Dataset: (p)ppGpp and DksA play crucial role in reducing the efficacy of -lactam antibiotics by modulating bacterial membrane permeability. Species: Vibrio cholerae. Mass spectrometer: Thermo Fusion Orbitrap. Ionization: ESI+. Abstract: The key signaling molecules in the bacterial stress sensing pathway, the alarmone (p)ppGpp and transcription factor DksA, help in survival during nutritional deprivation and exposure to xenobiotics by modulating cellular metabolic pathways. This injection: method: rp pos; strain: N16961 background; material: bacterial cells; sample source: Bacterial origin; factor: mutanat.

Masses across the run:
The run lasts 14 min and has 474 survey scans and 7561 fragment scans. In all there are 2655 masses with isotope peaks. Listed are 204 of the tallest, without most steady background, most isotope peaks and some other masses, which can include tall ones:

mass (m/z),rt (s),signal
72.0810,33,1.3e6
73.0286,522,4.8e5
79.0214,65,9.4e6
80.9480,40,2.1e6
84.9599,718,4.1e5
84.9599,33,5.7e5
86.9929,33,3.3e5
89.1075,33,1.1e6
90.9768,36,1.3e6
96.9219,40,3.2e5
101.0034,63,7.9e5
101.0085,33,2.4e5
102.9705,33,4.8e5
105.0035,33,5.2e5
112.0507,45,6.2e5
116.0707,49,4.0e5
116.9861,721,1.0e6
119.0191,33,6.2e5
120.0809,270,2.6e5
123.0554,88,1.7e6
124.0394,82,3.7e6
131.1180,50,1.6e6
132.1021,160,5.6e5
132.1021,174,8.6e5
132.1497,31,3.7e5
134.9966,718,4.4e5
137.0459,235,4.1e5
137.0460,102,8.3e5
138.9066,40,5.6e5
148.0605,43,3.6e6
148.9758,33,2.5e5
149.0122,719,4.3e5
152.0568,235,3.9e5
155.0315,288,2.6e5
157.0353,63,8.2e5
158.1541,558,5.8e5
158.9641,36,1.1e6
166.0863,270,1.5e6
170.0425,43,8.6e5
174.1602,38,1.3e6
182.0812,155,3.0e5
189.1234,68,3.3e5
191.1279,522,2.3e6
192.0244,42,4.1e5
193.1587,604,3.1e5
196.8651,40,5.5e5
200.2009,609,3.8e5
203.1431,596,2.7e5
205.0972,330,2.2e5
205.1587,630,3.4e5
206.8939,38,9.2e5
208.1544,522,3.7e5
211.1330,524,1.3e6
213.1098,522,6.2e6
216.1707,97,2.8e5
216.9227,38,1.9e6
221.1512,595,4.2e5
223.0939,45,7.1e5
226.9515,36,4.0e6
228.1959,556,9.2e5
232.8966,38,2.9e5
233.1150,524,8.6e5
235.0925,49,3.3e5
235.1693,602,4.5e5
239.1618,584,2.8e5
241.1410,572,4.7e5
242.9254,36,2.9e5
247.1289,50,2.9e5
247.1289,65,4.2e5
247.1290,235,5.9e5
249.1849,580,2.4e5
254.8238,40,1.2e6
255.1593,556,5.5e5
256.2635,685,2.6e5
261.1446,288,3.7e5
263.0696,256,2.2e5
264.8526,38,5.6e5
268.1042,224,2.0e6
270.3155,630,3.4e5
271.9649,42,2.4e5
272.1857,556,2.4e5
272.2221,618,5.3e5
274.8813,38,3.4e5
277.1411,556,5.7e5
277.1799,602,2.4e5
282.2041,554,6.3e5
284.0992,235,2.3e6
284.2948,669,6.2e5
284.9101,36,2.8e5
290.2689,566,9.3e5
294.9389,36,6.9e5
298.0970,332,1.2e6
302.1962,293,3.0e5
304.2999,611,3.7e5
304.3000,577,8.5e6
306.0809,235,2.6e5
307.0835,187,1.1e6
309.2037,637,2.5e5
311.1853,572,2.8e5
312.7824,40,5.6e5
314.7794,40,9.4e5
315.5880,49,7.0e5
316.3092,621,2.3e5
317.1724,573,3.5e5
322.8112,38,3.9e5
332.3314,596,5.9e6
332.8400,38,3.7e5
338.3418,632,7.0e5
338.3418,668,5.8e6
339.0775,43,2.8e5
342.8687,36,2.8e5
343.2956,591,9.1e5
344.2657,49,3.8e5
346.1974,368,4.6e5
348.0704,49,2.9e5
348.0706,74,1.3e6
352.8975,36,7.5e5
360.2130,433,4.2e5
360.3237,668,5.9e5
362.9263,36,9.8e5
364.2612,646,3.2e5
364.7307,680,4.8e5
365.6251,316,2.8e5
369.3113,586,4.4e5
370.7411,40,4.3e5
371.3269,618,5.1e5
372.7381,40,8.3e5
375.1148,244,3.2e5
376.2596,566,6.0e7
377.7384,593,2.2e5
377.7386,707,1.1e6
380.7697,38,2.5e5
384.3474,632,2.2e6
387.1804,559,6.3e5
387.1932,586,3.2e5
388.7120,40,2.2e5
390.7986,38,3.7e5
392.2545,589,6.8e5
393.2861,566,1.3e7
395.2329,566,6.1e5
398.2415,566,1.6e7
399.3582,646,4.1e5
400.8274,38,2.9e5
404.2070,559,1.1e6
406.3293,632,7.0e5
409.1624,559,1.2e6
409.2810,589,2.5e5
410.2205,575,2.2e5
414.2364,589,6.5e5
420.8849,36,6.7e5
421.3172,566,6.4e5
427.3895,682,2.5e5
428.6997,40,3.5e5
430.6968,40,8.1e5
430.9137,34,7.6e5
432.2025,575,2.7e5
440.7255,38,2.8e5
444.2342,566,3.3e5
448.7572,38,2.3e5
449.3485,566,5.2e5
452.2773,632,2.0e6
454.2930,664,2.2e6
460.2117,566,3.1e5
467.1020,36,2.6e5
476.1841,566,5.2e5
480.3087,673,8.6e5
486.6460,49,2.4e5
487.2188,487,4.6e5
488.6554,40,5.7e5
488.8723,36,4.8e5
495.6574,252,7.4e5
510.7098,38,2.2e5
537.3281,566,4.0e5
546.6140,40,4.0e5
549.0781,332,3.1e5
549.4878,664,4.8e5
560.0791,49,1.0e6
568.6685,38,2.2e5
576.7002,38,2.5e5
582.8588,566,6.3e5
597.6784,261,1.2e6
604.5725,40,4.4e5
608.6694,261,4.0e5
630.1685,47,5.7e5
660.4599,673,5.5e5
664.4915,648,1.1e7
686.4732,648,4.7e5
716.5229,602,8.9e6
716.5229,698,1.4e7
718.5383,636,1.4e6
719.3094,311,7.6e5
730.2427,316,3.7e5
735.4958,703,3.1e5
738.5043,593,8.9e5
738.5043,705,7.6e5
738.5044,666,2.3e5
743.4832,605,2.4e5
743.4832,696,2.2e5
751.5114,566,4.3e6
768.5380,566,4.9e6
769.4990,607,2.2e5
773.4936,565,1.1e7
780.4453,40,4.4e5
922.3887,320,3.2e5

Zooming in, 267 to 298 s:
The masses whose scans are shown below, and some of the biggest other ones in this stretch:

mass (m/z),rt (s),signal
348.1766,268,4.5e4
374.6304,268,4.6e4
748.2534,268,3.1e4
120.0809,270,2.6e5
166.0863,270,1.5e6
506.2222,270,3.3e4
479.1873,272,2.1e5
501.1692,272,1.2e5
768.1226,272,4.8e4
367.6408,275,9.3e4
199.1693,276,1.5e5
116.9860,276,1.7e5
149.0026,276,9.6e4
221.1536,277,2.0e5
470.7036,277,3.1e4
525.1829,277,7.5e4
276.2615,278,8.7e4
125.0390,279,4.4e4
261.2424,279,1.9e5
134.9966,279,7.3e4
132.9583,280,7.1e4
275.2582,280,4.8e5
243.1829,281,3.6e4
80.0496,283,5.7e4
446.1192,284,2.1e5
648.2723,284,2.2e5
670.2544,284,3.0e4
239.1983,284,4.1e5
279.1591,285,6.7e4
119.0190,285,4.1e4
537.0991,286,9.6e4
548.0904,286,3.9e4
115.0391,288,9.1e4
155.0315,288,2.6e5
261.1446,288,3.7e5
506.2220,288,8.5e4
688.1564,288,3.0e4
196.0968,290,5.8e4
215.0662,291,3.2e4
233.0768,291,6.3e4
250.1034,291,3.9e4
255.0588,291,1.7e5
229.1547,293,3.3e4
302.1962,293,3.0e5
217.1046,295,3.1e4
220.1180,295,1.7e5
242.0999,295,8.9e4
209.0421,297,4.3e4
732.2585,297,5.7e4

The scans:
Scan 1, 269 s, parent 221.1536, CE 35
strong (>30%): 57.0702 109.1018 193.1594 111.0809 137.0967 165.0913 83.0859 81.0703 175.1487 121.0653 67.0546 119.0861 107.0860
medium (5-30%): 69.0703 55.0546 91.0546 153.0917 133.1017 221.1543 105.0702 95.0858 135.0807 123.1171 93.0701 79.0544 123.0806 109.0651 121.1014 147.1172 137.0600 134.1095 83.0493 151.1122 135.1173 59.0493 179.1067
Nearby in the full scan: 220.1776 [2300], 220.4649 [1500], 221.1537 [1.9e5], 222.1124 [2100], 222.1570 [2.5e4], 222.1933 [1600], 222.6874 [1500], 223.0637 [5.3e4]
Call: Ion formula C14H21O2+; adduct and structure open. Confidence 1.00.
Fragment ions: 221.1543 precursor; 193.1594 C13H21O+ (CO lost); 179.1067 C11H15O2+ (C3H6 lost); 175.1487 C13H19+ (CH2O2 lost); 165.0913 C10H13O2+ (C4H8 lost); 153.0917 C9H13O2+ (C5H8 lost); 151.1122 C10H15O+ (C4H6O lost); 147.1172 C11H15+ (C3H6O2 lost); 137.0967 C9H13O+ (C5H8O lost); 137.0600 C8H9O2+ (C6H12 lost); 135.1173 C10H15+ (C4H6O2 lost); 135.0807 C9H11O+ (C5H10O lost); 133.1017 C10H13+ (C4H8O2 lost); 123.1171 C9H15+ (C5H6O2 lost); 123.0806 C8H11O+ (C6H10O lost); 121.1014 C9H13+ (C5H8O2 lost); 121.0653 C8H9O+ (C6H12O lost); 119.0861 C9H11+ (C5H10O2 lost); 111.0809 C7H11O+ (C7H10O lost); 109.1018 C8H13+ (C6H8O2 lost); 109.0651 C7H9O+ (C7H12O lost); 107.0860 C8H11+ (C6H10O2 lost); 105.0702 C8H9+ (C6H12O2 lost); 95.0858 C7H11+ (C7H10O2 lost); 93.0701 C7H9+ (C7H12O2 lost); 91.0546 C7H7+ (C7H14O2 lost); 83.0859 C6H11+ (C8H10O2 lost); 83.0493 C5H7O+ (C9H14O lost); 81.0703 C6H9+ (C8H12O2 lost); 79.0544 C6H7+ (C8H14O2 lost); 69.0703 C5H9+ (C9H12O2 lost); 67.0546 C5H7+ (C9H14O2 lost); 59.0493 C3H7O+ (C11H14O lost); 57.0702 C4H9+ (C10H12O2 lost); 55.0546 C4H7+ (C10H14O2 lost)

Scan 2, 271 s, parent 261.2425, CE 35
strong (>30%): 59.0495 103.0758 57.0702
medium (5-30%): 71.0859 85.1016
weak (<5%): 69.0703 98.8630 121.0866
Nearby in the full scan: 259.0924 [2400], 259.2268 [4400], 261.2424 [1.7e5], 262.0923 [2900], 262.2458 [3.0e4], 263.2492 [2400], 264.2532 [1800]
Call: Ion C15H33O3+, likely [M+H]+ of C15H32O3; structure open. Confidence 0.97.
Fragment ions: 103.0758 C5H11O2+ (C10H22O lost); 85.1016 C6H13+ (C9H20O3 lost); 71.0859 C5H11+ (C10H22O3 lost); 59.0495 C3H7O+; 57.0702 C4H9+
Ranked candidates for C15H32O3 [M+H]+: 1-[2-(2-methoxyethoxy)ethoxy]decane, CCCCCCCCCCOCCOCCOC: 45%; none of these: 55%

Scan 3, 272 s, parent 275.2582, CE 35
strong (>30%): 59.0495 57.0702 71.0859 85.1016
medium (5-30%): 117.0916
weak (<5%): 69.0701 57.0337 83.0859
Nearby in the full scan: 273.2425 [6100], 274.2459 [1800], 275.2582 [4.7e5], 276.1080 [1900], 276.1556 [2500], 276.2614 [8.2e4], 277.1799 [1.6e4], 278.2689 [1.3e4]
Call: Ion C16H35O3+, likely [M+H]+ of C16H34O3; structure open. Confidence 0.99.
Fragment ions: 117.0916 C6H13O2+ (C10H22O lost); 85.1016 C6H13+ (C10H22O3 lost); 71.0859 C5H11+; 59.0495 C3H7O+; 57.0702 C4H9+
Ranked candidates for C16H34O3 [M+H]+: 1-(1-decoxypropan-2-yloxy)propan-2-ol, CCCCCCCCCCOCC(C)OCC(C)O: 11%; CC(C)CCCC(C)CCOCC(C)OCC(C)O (in silico): 8%; none of these: 81%

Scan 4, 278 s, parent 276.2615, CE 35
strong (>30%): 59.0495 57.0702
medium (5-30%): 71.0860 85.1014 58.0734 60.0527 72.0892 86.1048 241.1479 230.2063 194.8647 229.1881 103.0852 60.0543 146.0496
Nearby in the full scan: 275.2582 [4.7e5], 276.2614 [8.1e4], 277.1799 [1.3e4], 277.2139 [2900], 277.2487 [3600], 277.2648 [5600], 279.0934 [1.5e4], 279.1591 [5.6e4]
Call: Ion C16H35O3+, likely [M+H]+ of C16H34O3; structure open. The selected precursor is its M+1 isotope peak. Confidence 0.92.

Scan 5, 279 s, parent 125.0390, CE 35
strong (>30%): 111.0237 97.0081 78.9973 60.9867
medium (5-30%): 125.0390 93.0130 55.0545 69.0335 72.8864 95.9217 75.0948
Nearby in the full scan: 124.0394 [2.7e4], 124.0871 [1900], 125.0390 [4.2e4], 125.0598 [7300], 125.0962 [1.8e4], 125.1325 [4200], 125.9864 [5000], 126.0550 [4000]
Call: Probably not a sample metabolite as such: aluminium adduct ion, AlC2H10O4+. Confidence 0.86.

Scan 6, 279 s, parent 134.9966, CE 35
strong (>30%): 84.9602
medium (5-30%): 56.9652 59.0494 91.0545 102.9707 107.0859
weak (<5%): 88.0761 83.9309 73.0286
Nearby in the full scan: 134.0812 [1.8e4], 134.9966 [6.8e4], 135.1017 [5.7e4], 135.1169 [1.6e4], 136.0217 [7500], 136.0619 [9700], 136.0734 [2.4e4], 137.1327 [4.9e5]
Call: Likely inorganic or metal-containing ion. Confidence 0.80. The spectrum may be mixed.

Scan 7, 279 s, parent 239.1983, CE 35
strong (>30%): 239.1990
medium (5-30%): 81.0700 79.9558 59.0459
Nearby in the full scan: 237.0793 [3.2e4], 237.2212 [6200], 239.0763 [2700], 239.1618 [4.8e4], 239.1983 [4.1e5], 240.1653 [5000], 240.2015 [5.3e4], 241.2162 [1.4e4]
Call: Ion formula C13H28NaO2+; adduct and structure open. This ion alone may not settle the call.

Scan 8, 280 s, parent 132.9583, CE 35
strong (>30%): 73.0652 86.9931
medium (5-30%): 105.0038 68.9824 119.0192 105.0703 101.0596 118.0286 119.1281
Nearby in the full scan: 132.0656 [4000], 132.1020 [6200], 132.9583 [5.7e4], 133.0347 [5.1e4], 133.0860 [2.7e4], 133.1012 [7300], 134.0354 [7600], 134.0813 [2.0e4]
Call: Formula: undetermined. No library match. The spectrum may be mixed.

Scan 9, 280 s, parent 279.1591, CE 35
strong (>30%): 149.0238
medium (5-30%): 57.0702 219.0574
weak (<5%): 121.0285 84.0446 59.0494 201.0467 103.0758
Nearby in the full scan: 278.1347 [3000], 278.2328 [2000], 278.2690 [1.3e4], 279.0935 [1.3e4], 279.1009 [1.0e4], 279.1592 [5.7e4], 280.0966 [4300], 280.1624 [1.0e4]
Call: Likely Dibutyl phthalate, CCCCOC(=O)c1ccccc1C(=O)OCCCC or a close isomer (C16H22O4, [M+H]+). Confidence 0.81. Likely class: Benzene and substituted derivatives.
Fragment ions: 149.0238 C8H5O3+ (C8H18O lost); 121.0285 C7H5O2+ (C9H18O2 lost); 57.0702 C4H9+

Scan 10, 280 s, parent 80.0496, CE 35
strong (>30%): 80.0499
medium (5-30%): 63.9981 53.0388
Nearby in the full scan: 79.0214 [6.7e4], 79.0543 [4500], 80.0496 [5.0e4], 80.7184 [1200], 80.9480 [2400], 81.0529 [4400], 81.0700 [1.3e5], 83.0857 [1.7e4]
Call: Tentative composition C5H6N+.

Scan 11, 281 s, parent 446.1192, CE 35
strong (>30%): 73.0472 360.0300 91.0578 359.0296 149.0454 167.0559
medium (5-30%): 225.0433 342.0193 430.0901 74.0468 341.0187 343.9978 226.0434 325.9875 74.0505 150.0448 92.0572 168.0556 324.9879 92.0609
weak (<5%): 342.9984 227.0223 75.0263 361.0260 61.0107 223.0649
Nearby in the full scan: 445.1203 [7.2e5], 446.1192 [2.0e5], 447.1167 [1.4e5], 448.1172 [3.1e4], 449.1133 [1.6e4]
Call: Likely siloxane background ion. Confidence 0.95.

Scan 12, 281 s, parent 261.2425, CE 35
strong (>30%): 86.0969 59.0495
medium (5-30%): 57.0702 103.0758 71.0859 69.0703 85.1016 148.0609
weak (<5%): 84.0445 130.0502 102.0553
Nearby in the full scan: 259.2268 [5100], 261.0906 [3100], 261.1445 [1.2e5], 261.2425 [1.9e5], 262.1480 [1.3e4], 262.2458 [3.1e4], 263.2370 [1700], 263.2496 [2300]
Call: Small ions: 103.0758 C5H11O2+, 85.1016 C6H13+, 71.0859 C5H11+, 59.0495 C3H7O+, 57.0702 C4H9+. Formula: undetermined. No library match.

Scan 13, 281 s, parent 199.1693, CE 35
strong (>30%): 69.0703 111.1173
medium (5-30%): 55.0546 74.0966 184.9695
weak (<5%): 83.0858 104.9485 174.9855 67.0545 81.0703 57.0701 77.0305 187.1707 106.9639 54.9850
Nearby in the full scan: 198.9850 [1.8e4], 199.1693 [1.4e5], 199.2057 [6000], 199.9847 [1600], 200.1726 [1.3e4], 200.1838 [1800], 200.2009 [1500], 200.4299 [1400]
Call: Ion C12H23O2+, likely [M+H]+ of C12H22O2; structure open. Confidence 0.88.
Fragment ions: 111.1173 C8H15+ (C4H8O2 lost); 83.0858 C6H11+ (C6H12O2 lost); 69.0703 C5H9+ (C7H14O2 lost); 55.0546 C4H7+ (C8H16O2 lost)

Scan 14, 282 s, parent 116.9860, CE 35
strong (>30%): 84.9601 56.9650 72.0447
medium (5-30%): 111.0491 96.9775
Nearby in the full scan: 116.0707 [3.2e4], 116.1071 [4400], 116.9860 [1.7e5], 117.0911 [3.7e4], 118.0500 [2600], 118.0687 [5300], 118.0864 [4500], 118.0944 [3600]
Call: Likely inorganic or metal-containing ion. Confidence 0.80.

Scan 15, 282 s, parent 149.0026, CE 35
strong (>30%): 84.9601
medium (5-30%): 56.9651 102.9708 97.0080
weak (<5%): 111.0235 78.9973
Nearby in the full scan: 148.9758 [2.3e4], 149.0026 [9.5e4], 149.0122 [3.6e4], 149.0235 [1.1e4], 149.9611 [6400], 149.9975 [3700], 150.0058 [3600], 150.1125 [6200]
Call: Probably not a sample metabolite as such: calcium adduct ion, CaC5H5N2O+. Confidence 0.70.

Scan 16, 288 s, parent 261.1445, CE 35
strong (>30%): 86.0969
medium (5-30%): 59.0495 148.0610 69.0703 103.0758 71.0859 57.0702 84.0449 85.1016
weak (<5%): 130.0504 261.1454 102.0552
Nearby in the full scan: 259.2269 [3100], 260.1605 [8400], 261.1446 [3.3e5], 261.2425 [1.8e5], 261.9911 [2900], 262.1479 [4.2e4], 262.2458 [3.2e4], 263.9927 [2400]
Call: Ion C11H21N2O5+, likely [M+H]+ of C11H20N2O5; structure open. Confidence 0.89.
Fragment ions: 261.1454 precursor; 148.0610 C5H10NO4+ (C6H11NO lost); 103.0758 C5H11O2+ (C6H10N2O3 lost); 86.0969 C5H12N+ (C6H9NO5 lost); 85.1016 C6H13+ (C5H8N2O5 lost); 84.0449 C4H6NO+ (C7H15NO4 lost); 71.0859 C5H11+ (C6H10N2O5 lost); 69.0703 C5H9+ (C6H12N2O5 lost); 59.0495 C3H7O+; 57.0702 C4H9+
Ranked candidates for C11H20N2O5 [M+H]+: Isoleucylglutamate, CCC(C)C(N)C(=O)NC(CCC(=O)O)C(=O)O: 15%; Leu-Glu, CC(C)CC(N)C(=O)NC(CCC(=O)O)C(=O)O: 14%; none of these: 71%

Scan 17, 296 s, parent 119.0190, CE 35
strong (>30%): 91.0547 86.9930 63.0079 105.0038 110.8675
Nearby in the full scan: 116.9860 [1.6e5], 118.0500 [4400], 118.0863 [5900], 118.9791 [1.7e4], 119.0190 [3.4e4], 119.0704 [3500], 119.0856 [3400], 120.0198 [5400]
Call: Probably not a sample metabolite as such: magnesium adduct ion, MgC2H7O4+. This scan alone may not settle the call. Confidence 0.73.

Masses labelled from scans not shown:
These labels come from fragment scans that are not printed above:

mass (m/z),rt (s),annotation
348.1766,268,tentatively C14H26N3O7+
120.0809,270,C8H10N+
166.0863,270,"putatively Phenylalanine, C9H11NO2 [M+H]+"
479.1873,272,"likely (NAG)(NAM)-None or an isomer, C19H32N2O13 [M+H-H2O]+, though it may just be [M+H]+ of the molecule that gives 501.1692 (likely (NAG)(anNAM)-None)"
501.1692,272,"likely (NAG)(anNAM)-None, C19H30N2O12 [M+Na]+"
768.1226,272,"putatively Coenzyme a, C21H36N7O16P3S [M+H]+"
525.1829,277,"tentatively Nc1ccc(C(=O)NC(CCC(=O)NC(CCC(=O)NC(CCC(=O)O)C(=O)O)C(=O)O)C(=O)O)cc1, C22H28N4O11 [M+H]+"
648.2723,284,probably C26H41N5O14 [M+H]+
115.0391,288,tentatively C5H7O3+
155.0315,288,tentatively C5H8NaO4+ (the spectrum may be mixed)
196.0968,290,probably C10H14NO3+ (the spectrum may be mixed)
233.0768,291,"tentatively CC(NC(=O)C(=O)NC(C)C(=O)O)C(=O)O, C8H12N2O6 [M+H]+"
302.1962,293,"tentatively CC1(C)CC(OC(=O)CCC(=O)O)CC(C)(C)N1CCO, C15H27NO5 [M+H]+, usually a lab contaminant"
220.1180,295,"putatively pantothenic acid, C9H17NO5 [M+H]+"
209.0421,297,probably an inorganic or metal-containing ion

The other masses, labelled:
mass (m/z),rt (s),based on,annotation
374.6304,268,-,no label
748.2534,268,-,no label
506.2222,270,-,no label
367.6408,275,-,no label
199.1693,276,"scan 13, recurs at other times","probably C12H22O2 [M+H]+ (perhaps background, or a peak's tail)"
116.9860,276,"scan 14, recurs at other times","probably an inorganic or metal-containing ion (perhaps background, or a peak's tail)"
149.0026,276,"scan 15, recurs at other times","probably a calcium adduct ion (perhaps background, or a peak's tail)"
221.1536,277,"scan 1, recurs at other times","C14H21O2+ (perhaps background, or a peak's tail)"
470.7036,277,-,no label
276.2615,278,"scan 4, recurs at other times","perhaps an isotope peak of C16H35O3+ (perhaps background, or a peak's tail)"
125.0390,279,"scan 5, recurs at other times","probably an aluminium adduct ion (perhaps background, or a peak's tail)"
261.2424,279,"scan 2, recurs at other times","probably C15H32O3 [M+H]+ (perhaps background, or a peak's tail)"
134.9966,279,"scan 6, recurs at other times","probably an inorganic or metal-containing ion (perhaps background, or a peak's tail)"
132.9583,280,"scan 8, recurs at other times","no label (perhaps background, or a peak's tail)"
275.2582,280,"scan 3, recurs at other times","probably C16H34O3 [M+H]+ (perhaps background, or a peak's tail)"
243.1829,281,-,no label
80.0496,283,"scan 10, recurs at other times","tentatively C5H6N+ (perhaps background, or a peak's tail)"
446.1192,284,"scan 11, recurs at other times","probably a siloxane background ion (perhaps background, or a peak's tail)"
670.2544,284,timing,probably [M+Na]+ of the molecule that gives 648.2723 (C26H41N5O14)
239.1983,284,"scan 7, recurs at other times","probably C13H28NaO2+ (perhaps background, or a peak's tail)"
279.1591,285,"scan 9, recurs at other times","likely Dibutyl phthalate or an isomer, C16H22O4 [M+H]+, usually a lab contaminant (perhaps background, or a peak's tail)"
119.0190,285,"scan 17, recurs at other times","probably a magnesium adduct ion (perhaps background, or a peak's tail)"
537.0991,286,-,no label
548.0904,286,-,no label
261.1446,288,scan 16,probably C11H20N2O5 [M+H]+
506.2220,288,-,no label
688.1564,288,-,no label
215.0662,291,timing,probably [M+H-H2O]+ of the molecule that gives 233.0768 (tentatively CC(NC(=O)C(=O)NC(C)C(=O)O)C(=O)O)
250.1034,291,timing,probably [M+NH4]+ of the molecule that gives 233.0768 (tentatively CC(NC(=O)C(=O)NC(C)C(=O)O)C(=O)O)
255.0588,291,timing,probably [M+Na]+ of the molecule that gives 233.0768 (tentatively CC(NC(=O)C(=O)NC(C)C(=O)O)C(=O)O)
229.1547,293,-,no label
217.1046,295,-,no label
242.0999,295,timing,probably [M+Na]+ of the molecule that gives 220.1180 (putatively pantothenic acid)
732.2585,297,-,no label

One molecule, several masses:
- At 284 s, 2 masses probably come from one molecule, C26H41N5O14: 648.2723 [M+H]+ and 670.2544 [M+Na]+.
- At 291 s, 4 masses probably come from one molecule, tentatively CC(NC(=O)C(=O)NC(C)C(=O)O)C(=O)O (C8H12N2O6): 233.0768 [M+H]+, 255.0588 [M+Na]+, 250.1034 [M+NH4]+ and 215.0662 [M+H-H2O]+.
- At 295 s, 2 masses probably come from one molecule, putatively pantothenic acid (C9H17NO5): 220.1180 [M+H]+ and 242.0999 [M+Na]+.